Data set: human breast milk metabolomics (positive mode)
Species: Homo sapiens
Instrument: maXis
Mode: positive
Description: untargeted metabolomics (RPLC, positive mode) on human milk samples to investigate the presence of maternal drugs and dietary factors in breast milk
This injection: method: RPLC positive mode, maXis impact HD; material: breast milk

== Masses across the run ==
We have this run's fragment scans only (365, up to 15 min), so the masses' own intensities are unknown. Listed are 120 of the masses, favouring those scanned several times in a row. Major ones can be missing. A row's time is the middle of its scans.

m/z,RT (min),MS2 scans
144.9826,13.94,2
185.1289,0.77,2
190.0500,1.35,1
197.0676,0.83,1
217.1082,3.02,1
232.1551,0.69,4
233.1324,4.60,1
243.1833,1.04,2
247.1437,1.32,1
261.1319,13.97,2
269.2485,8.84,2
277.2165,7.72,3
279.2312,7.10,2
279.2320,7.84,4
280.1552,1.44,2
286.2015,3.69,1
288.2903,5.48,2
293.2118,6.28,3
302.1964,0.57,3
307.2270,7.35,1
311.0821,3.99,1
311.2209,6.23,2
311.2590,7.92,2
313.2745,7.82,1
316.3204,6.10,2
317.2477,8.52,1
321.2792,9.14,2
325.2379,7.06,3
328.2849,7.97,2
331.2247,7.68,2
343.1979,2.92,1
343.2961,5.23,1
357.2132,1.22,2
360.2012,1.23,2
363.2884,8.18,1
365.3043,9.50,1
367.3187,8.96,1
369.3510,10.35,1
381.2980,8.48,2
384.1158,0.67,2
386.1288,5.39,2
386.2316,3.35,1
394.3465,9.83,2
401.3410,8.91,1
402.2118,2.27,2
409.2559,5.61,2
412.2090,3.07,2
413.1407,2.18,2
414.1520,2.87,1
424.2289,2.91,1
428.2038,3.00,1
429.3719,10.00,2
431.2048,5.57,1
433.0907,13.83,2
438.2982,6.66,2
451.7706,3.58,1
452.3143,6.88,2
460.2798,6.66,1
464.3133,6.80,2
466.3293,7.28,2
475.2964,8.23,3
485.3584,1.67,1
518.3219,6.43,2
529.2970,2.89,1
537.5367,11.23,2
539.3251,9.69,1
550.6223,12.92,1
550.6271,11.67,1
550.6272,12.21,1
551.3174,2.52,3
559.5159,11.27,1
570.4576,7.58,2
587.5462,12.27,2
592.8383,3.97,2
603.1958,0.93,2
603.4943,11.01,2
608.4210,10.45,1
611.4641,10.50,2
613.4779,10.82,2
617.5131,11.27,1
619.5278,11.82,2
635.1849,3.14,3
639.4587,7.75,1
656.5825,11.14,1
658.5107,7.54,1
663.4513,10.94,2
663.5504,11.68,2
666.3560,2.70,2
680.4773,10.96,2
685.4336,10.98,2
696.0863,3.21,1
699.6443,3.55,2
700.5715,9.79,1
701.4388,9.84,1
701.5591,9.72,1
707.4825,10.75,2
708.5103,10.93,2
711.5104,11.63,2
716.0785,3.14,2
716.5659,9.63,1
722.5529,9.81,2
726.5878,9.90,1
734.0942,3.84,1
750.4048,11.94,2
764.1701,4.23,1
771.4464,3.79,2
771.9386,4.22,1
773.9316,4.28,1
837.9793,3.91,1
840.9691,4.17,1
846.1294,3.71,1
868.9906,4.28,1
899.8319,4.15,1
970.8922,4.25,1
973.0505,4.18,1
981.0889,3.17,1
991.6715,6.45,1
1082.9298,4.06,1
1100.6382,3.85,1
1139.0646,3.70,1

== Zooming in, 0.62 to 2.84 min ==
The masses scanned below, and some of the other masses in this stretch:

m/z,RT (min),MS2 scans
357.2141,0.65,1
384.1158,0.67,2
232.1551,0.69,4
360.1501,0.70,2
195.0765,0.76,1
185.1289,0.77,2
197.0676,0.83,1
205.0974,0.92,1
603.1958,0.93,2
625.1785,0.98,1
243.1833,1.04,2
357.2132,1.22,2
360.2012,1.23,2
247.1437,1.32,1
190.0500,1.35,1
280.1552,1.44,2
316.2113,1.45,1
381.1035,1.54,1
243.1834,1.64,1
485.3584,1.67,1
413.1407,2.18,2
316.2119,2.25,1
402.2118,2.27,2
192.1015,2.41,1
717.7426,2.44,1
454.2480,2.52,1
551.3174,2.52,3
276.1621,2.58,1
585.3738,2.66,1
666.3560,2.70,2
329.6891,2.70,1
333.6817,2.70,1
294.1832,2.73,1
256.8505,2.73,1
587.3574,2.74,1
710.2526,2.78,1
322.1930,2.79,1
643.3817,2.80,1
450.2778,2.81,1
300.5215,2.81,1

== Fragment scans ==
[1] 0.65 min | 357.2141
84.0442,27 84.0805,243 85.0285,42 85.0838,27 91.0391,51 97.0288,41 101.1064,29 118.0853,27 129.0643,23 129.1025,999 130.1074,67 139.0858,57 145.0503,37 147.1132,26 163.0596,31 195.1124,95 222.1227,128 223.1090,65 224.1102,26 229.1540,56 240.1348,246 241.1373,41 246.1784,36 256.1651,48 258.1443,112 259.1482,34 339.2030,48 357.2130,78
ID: Ion formula C16H29N4O5+; adduct and structure open.
Peaks: 357.2130 precursor; 339.2030 C16H27N4O4+ (loss of H2O); 258.1443 C11H20N3O4+ (loss of C5H9NO); 256.1651 C12H22N3O3+ (loss of C4H7NO2); 240.1348 C11H18N3O3+ (loss of C5H11NO2); 229.1540 C11H21N2O3+ (loss of C5H8N2O2); 223.1090 C11H15N2O3+ (loss of C5H14N2O2); 222.1227 C11H16N3O2+ (loss of C5H13NO3); 195.1124 C10H15N2O2+ (loss of C6H14N2O3); 139.0858 C7H11N2O+; 129.1025 C6H13N2O+; 97.0288 C5H5O2+; 91.0391 C3H7O3+; 85.0285 C4H5O2+; 84.0805 C5H10N+
Chance of each structure: Glu-Lys-Val, CC(C)C(NC(=O)C(CCCCN)NC(=O)C(N)CCC(=O)O)C(=O)O as [M+H-H2O]+ 0.17; CC(C)C(NC(=O)C(CCCCN)NC(=O)C1CCC(=O)N1)C(=O)O as [M+H]+ (in silico) 0.11; none of these 0.72

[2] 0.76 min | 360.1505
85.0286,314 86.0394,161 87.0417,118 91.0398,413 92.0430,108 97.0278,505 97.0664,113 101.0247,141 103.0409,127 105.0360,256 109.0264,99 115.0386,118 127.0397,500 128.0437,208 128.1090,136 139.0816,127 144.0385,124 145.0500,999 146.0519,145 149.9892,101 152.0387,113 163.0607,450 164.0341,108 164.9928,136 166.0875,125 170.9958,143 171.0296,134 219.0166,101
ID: Ion C12H26NO11+, likely [M+NH4]+ of C12H22O11; structure open.
Peaks: 171.0296 C7H7O5+; 166.0875 C9H12NO2+; 164.0341 C8H6NO3+; 163.0607 C6H11O5+ (loss of C6H15NO6); 145.0500 C6H9O4+; 127.0397 C6H7O3+; 115.0386 C5H7O3+; 103.0409 C4H7O3+; 101.0247 C4H5O3+; 97.0664 C6H9O+; 97.0278 C5H5O2+; 91.0398 C3H7O3+; 85.0286 C4H5O2+

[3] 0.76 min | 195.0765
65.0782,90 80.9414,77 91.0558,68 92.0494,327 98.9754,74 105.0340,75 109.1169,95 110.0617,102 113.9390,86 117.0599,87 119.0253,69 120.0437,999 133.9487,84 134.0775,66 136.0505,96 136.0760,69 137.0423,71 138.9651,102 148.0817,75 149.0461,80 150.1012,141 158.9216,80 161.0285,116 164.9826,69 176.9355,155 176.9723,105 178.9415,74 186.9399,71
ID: [M+H]+ of C9H10N2O3; best candidate, uncertain: 4-Aminohippuric acid, Nc1ccc(C(=O)NCC(=O)O)cc1.
Peaks: 136.0760 C8H10NO+ (loss of CHNO2); 120.0437 C7H6NO+ (loss of C2H5NO2); 110.0617 C6H8NO+ (loss of C3H3NO2); 105.0340 C7H5O+ (loss of C2H6N2O2); 92.0494 C6H6N+ (loss of C3H5NO3); 91.0558 C7H7+ (loss of C2H4N2O3)
Chance of each structure for C9H10N2O3 [M+H]+: 4-Aminohippuric acid, Nc1ccc(C(=O)NCC(=O)O)cc1 0.58; Cc1ccnc(C(=O)OC(=O)CN)c1 0.07; 4-pyridylacetylglycine, O=C(O)CNC(=O)Cc1ccncc1 0.04; none of these 0.31

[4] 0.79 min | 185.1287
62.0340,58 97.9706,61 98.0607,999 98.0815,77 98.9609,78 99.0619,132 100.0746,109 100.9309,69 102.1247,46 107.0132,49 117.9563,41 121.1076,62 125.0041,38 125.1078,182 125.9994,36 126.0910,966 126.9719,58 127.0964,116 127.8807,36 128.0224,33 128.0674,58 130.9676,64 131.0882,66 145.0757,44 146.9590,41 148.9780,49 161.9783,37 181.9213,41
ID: Ion C9H17N2O2+, likely [M+H]+ of C9H16N2O2; structure open.
Peaks: 126.0910 C7H12NO+ (loss of C2H5NO); 125.1078 C7H13N2+ (loss of C2H4O2); 100.0746 C5H10NO+ (loss of C4H7NO); 98.0607 C5H8NO+ (loss of C4H9NO)
Chance of each structure for C9H16N2O2 [M+H]+: N-[3-(2-oxopyrrolidin-1-yl)propyl]acetamide, CC(=O)NCCCN1CCCC1=O 0.48; none of these 0.52

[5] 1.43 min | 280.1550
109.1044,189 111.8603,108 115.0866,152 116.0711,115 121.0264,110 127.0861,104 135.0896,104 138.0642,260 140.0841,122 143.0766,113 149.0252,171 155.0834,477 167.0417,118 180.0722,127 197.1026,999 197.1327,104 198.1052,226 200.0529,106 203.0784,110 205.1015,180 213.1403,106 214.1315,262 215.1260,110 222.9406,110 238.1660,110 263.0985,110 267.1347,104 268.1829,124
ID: Fragments with one fitting formula: 116.0711 C5H10NO2+, 115.0866 C5H11N2O+.

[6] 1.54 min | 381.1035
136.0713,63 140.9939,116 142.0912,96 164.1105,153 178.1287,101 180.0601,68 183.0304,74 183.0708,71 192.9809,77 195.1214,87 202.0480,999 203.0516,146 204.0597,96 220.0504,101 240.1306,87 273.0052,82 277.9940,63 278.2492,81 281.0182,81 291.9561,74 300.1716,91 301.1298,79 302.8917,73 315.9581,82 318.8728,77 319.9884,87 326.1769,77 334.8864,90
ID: [2M+Na]+ of C9H9NO3; best candidate, uncertain: Hippuric acid, O=C(O)CNC(=O)c1ccccc1. Another ion of the same compound would help confirm this.
Peaks: 202.0480 C9H9NNaO3+ (loss of C9H9NO3); 183.0304 C8H7O5+ (loss of C10H11N2NaO)

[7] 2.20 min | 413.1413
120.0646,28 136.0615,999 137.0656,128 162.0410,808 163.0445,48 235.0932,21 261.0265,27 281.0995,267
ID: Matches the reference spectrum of N6-Threonylcarbamoyladenosine. Formula C15H20N6O8, ion [M+H]+, structure C1(O)C(CO)OC(n2cnc3c(NC(=O)NC(C(=O)O)C(C)O)ncnc32)C1O.
Peaks: 281.0995 C10H13N6O4+ (loss of C5H8O4)

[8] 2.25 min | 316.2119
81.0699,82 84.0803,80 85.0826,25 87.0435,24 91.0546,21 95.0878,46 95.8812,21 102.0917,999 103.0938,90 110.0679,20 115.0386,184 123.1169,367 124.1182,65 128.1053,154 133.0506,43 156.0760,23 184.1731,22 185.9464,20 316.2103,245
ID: Ion C16H30NO5+, likely [M+H]+ of C16H29NO5; structure open. Likely class: Fatty Acyls.
Peaks: 316.2103 precursor; 133.0506 C5H9O4+ (loss of C11H21NO); 123.1169 C9H15+ (loss of C7H15NO5); 115.0386 C5H7O3+; 102.0917 C5H12NO+; 84.0803 C5H10N+; 81.0699 C6H9+
Chance of each structure for C16H29NO5 [M+H]+: COC(=O)CCC(=O)OCCN1C(C)(C)CC(O)CC1(C)C 0.11; CC1(C)CC(OC(=O)CCCC(=O)O)CC(C)(C)N1CCO (in silico) 0.03; COC(=O)CCC(=O)OC1CC(C)(C)N(CCO)C(C)(C)C1 (in silico) 0.03; none of these 0.83

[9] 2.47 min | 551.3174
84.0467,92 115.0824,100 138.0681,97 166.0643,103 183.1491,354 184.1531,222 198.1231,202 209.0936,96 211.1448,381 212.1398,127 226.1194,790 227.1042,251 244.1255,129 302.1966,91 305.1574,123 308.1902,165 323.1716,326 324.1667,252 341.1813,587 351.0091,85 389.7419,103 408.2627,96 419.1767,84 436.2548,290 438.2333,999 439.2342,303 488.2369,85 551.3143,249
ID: Ion C26H43N6O7+, likely [M+H]+ of C26H42N6O7; structure open.
Peaks: 551.3143 precursor; 438.2333 C20H32N5O6+ (loss of C6H11NO); 436.2548 C21H34N5O5+ (loss of C5H9NO2); 324.1667 C14H22N5O4+; 323.1716 C15H23N4O4+; 244.1255 C5H18N5O6+; 226.1194 C10H16N3O3+; 212.1398 C10H18N3O2+; 211.1448 C11H19N2O2+; 209.0936 C10H13N2O3+; 198.1231 C9H16N3O2+; 183.1491 C10H19N2O+; 166.0643 C12H8N+
Chance of each structure for C26H42N6O7 [M+H]+: CCC(C)C(N)C(=O)N1CCCC1C(=O)N1CCCC1C(=O)NC(CCC(N)=O)C(=O)N1CCCC1C(=O)O (in silico) 0.08; CC(C)CC(N)C(=O)N1CCCC1C(=O)N1CCCC1C(=O)NC(CCC(N)=O)C(=O)N1CCCC1C(=O)O (in silico) 0.04; none of these 0.88

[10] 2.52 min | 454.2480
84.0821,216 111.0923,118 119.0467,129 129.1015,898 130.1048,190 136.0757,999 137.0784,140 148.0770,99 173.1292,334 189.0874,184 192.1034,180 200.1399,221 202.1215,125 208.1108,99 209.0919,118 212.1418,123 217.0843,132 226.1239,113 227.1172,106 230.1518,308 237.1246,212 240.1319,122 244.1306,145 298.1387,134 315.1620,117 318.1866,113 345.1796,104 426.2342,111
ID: Fragments with one fitting formula: 111.0923 C6H11N2+, 84.0821 C5H10N+.

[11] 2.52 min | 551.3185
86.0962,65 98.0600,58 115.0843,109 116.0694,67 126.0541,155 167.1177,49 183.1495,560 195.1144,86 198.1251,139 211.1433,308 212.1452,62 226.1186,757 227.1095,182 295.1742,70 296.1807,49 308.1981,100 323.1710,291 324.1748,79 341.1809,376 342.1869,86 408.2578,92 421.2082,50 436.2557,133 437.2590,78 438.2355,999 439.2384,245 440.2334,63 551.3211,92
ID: Ion C26H43N6O7+, likely [M+H]+ of C26H42N6O7; structure open.
Peaks: 551.3211 precursor; 440.2334 C23H30N5O4+; 437.2590 C25H33N4O3+; 436.2557 C21H34N5O5+ (loss of C5H9NO2); 421.2082 C20H29N4O6+ (loss of C6H14N2O); 308.1981 C16H26N3O3+; 296.1807 C11H26N3O6+; 226.1186 C10H16N3O3+; 198.1251 C9H16N3O2+; 195.1144 C10H15N2O2+; 183.1495 C10H19N2O+; 167.1177 C9H15N2O+; 98.0600 C5H8NO+; 86.0962 C5H12N+
Chance of each structure for C26H42N6O7 [M+H]+: CCC(C)C(N)C(=O)N1CCCC1C(=O)N1CCCC1C(=O)NC(CCC(N)=O)C(=O)N1CCCC1C(=O)O (in silico) 0.08; CC(C)CC(N)C(=O)N1CCCC1C(=O)N1CCCC1C(=O)NC(CCC(N)=O)C(=O)N1CCCC1C(=O)O (in silico) 0.04; none of these 0.88

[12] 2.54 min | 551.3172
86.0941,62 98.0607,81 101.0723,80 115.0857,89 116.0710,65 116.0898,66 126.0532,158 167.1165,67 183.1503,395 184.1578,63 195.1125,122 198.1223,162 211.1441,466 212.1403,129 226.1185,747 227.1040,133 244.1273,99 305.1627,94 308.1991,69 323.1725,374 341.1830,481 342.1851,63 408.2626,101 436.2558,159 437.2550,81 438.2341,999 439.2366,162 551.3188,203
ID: Ion C26H43N6O7+, likely [M+H]+ of C26H42N6O7; structure open. Likely class: Polypeptides.
Peaks: 551.3188 precursor; 438.2341 C20H32N5O6+ (loss of C6H11NO); 436.2558 C21H34N5O5+ (loss of C5H9NO2); 341.1830 C15H25N4O5+; 323.1725 C15H23N4O4+; 226.1185 C10H16N3O3+; 212.1403 C10H18N3O2+; 211.1441 C11H19N2O2+; 195.1125 C10H15N2O2+; 183.1503 C10H19N2O+; 116.0710 C5H10NO2+; 101.0723 C4H9N2O+; 98.0607 C5H8NO+
Chance of each structure for C26H42N6O7 [M+H]+: CCC(C)C(N)C(=O)N1CCCC1C(=O)N1CCCC1C(=O)NC(CCC(N)=O)C(=O)N1CCCC1C(=O)O (in silico) 0.08; CC(C)CC(N)C(=O)N1CCCC1C(=O)N1CCCC1C(=O)NC(CCC(N)=O)C(=O)N1CCCC1C(=O)O (in silico) 0.04; none of these 0.88

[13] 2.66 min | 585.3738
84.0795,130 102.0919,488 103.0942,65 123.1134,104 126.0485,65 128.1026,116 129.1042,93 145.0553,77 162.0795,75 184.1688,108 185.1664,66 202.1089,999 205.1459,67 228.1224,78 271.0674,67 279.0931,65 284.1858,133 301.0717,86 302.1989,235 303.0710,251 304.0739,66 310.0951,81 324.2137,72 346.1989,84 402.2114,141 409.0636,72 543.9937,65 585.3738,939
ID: Ion formula probably C30H53N2O9+. This scan alone may not settle the call.
Peaks: 585.3738 precursor; 402.2114 C19H32NO8+ (loss of C11H21NO); 303.0710 C12H15O9+; 302.1989 C15H28NO5+; 301.0717 C16H13O6+; 284.1858 C15H26NO4+; 228.1224 C11H18NO4+; 202.1089 C9H16NO4+; 185.1664 C10H21N2O+; 184.1688 C11H22NO+; 102.0919 C5H12NO+; 84.0795 C5H10N+

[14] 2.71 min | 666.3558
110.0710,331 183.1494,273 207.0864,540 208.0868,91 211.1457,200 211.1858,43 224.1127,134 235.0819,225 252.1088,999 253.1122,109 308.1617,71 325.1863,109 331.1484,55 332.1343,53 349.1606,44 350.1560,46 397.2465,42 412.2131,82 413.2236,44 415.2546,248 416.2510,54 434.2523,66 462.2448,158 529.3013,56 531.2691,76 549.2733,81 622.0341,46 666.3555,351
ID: Ion C29H48N9O9+, likely [M+H]+ of C29H47N9O9; structure open.
Peaks: 666.3555 precursor; 549.2733 C25H37N6O8+ (loss of C4H11N3O); 211.1457 C11H19N2O2+; 183.1494 C10H19N2O+; 110.0710 C5H8N3+
Chance of each structure for C29H47N9O9 [M+H]+: CCC(C)C(NC(=O)C1CCCN1C(=O)C(CC(N)=O)NC(=O)C(N)Cc1cnc[nH]1)C(=O)NC(CO)C(=O)NC(C(=O)O)C(C)C (in silico) 0.08; CC(C)CC(NC(=O)C1CCCN1C(=O)C(CC(N)=O)NC(=O)C(N)Cc1cnc[nH]1)C(=O)NC(CO)C(=O)NC(C(=O)O)C(C)C (in silico) 0.05; none of these 0.87

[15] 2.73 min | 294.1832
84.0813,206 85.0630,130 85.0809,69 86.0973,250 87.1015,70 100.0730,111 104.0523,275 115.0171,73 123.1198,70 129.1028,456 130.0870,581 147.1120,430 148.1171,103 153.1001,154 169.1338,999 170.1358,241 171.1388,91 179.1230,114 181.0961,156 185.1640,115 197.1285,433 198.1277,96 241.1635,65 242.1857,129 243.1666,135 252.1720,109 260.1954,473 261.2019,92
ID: Losses from the precursor: H2S to 260.1954, C2H2O to 252.1720. Fragments with one fitting formula: 147.1120 C6H15N2O2+, 86.0973 C5H12N+, 84.0813 C5H10N+.

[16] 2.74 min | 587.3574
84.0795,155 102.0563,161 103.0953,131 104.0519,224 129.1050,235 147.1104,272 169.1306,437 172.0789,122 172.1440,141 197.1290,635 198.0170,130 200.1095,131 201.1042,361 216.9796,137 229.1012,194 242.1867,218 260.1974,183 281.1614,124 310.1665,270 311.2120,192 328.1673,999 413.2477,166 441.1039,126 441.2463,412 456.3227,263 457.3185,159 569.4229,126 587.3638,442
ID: Ion formula probably C27H51N6O6S+.
Peaks: 587.3638 precursor; 281.1614 C13H21N4O3+; 260.1974 C12H26N3O3+; 242.1867 C12H24N3O2+; 197.1290 C10H17N2O2+; 172.1440 C8H18N3O+; 172.0789 C8H14NOS+; 104.0519 C4H10NS+; 102.0563 C4H8NO2+; 84.0795 C5H10N+
Chance of each structure for C27H50N6O6S [M+H]+: CSCCC(NC(=O)C1CCCN1C(=O)C(N)C(C)C)C(=O)NC(CC(C)C)C(=O)NC(CCCCN)C(=O)O 0.40; none of these 0.60

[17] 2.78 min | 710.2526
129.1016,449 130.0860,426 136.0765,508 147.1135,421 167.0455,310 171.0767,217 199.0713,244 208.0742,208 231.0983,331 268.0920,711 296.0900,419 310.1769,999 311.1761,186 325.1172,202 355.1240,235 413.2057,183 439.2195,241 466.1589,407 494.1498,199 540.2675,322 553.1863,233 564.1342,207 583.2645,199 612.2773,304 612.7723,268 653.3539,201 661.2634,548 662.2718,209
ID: Losses from the precursor: H3PO4 to 612.2773.

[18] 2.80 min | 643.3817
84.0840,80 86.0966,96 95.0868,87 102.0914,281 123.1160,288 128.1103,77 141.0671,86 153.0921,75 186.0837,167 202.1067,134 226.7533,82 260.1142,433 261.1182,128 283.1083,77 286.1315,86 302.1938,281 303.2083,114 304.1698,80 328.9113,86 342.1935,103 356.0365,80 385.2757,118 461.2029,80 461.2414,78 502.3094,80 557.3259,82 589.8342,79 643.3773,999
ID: Fragments with one fitting formula: 95.0868 C7H11+, 86.0966 C5H12N+.

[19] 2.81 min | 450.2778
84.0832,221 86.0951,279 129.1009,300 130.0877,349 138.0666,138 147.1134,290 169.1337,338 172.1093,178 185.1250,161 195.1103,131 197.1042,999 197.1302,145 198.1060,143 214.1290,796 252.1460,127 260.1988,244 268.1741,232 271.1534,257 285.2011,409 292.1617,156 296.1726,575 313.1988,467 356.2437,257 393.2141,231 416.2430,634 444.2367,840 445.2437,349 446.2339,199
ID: Fragments with one fitting formula: 130.0877 C6H12NO2+, 86.0951 C5H12N+.

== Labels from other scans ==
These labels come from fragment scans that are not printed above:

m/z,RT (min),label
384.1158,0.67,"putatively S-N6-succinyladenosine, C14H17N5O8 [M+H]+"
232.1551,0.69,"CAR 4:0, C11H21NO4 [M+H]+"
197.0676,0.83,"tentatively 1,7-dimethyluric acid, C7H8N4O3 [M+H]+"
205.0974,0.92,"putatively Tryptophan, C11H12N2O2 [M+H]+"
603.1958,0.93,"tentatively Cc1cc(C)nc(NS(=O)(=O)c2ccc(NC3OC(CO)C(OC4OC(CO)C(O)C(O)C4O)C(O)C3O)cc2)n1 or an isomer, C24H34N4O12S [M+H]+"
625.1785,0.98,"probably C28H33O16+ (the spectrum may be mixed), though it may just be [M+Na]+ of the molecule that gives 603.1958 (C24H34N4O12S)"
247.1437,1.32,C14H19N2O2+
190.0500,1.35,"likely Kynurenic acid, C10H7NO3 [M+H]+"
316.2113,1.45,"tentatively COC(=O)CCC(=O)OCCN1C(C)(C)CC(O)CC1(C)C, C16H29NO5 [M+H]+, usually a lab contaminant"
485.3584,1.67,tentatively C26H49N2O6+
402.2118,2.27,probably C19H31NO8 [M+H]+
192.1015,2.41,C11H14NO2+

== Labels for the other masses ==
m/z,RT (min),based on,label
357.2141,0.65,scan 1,C16H29N4O5+
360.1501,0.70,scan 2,probably C12H22O11 [M+NH4]+
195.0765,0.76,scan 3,"tentatively 4-Aminohippuric acid, C9H10N2O3 [M+H]+"
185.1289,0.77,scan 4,probably C9H16N2O2 [M+H]+
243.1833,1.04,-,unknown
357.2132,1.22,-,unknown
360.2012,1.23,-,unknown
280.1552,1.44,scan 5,unknown
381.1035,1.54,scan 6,"tentatively Hippuric acid, C9H9NO3 [2M+Na]+"
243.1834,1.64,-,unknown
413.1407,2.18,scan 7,"putatively N6-Threonylcarbamoyladenosine, C15H20N6O8 [M+H]+"
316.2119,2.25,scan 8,probably C16H29NO5 [M+H]+
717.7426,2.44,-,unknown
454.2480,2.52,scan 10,unknown
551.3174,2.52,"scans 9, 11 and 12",probably C26H42N6O7 [M+H]+
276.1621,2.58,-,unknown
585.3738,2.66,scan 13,tentatively C30H53N2O9+
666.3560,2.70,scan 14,probably C29H47N9O9 [M+H]+
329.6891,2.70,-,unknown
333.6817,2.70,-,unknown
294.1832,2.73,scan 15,unknown
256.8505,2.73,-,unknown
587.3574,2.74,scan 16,tentatively C27H51N6O6S+
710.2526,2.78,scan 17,unknown
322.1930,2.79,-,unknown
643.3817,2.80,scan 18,unknown
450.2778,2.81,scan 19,unknown
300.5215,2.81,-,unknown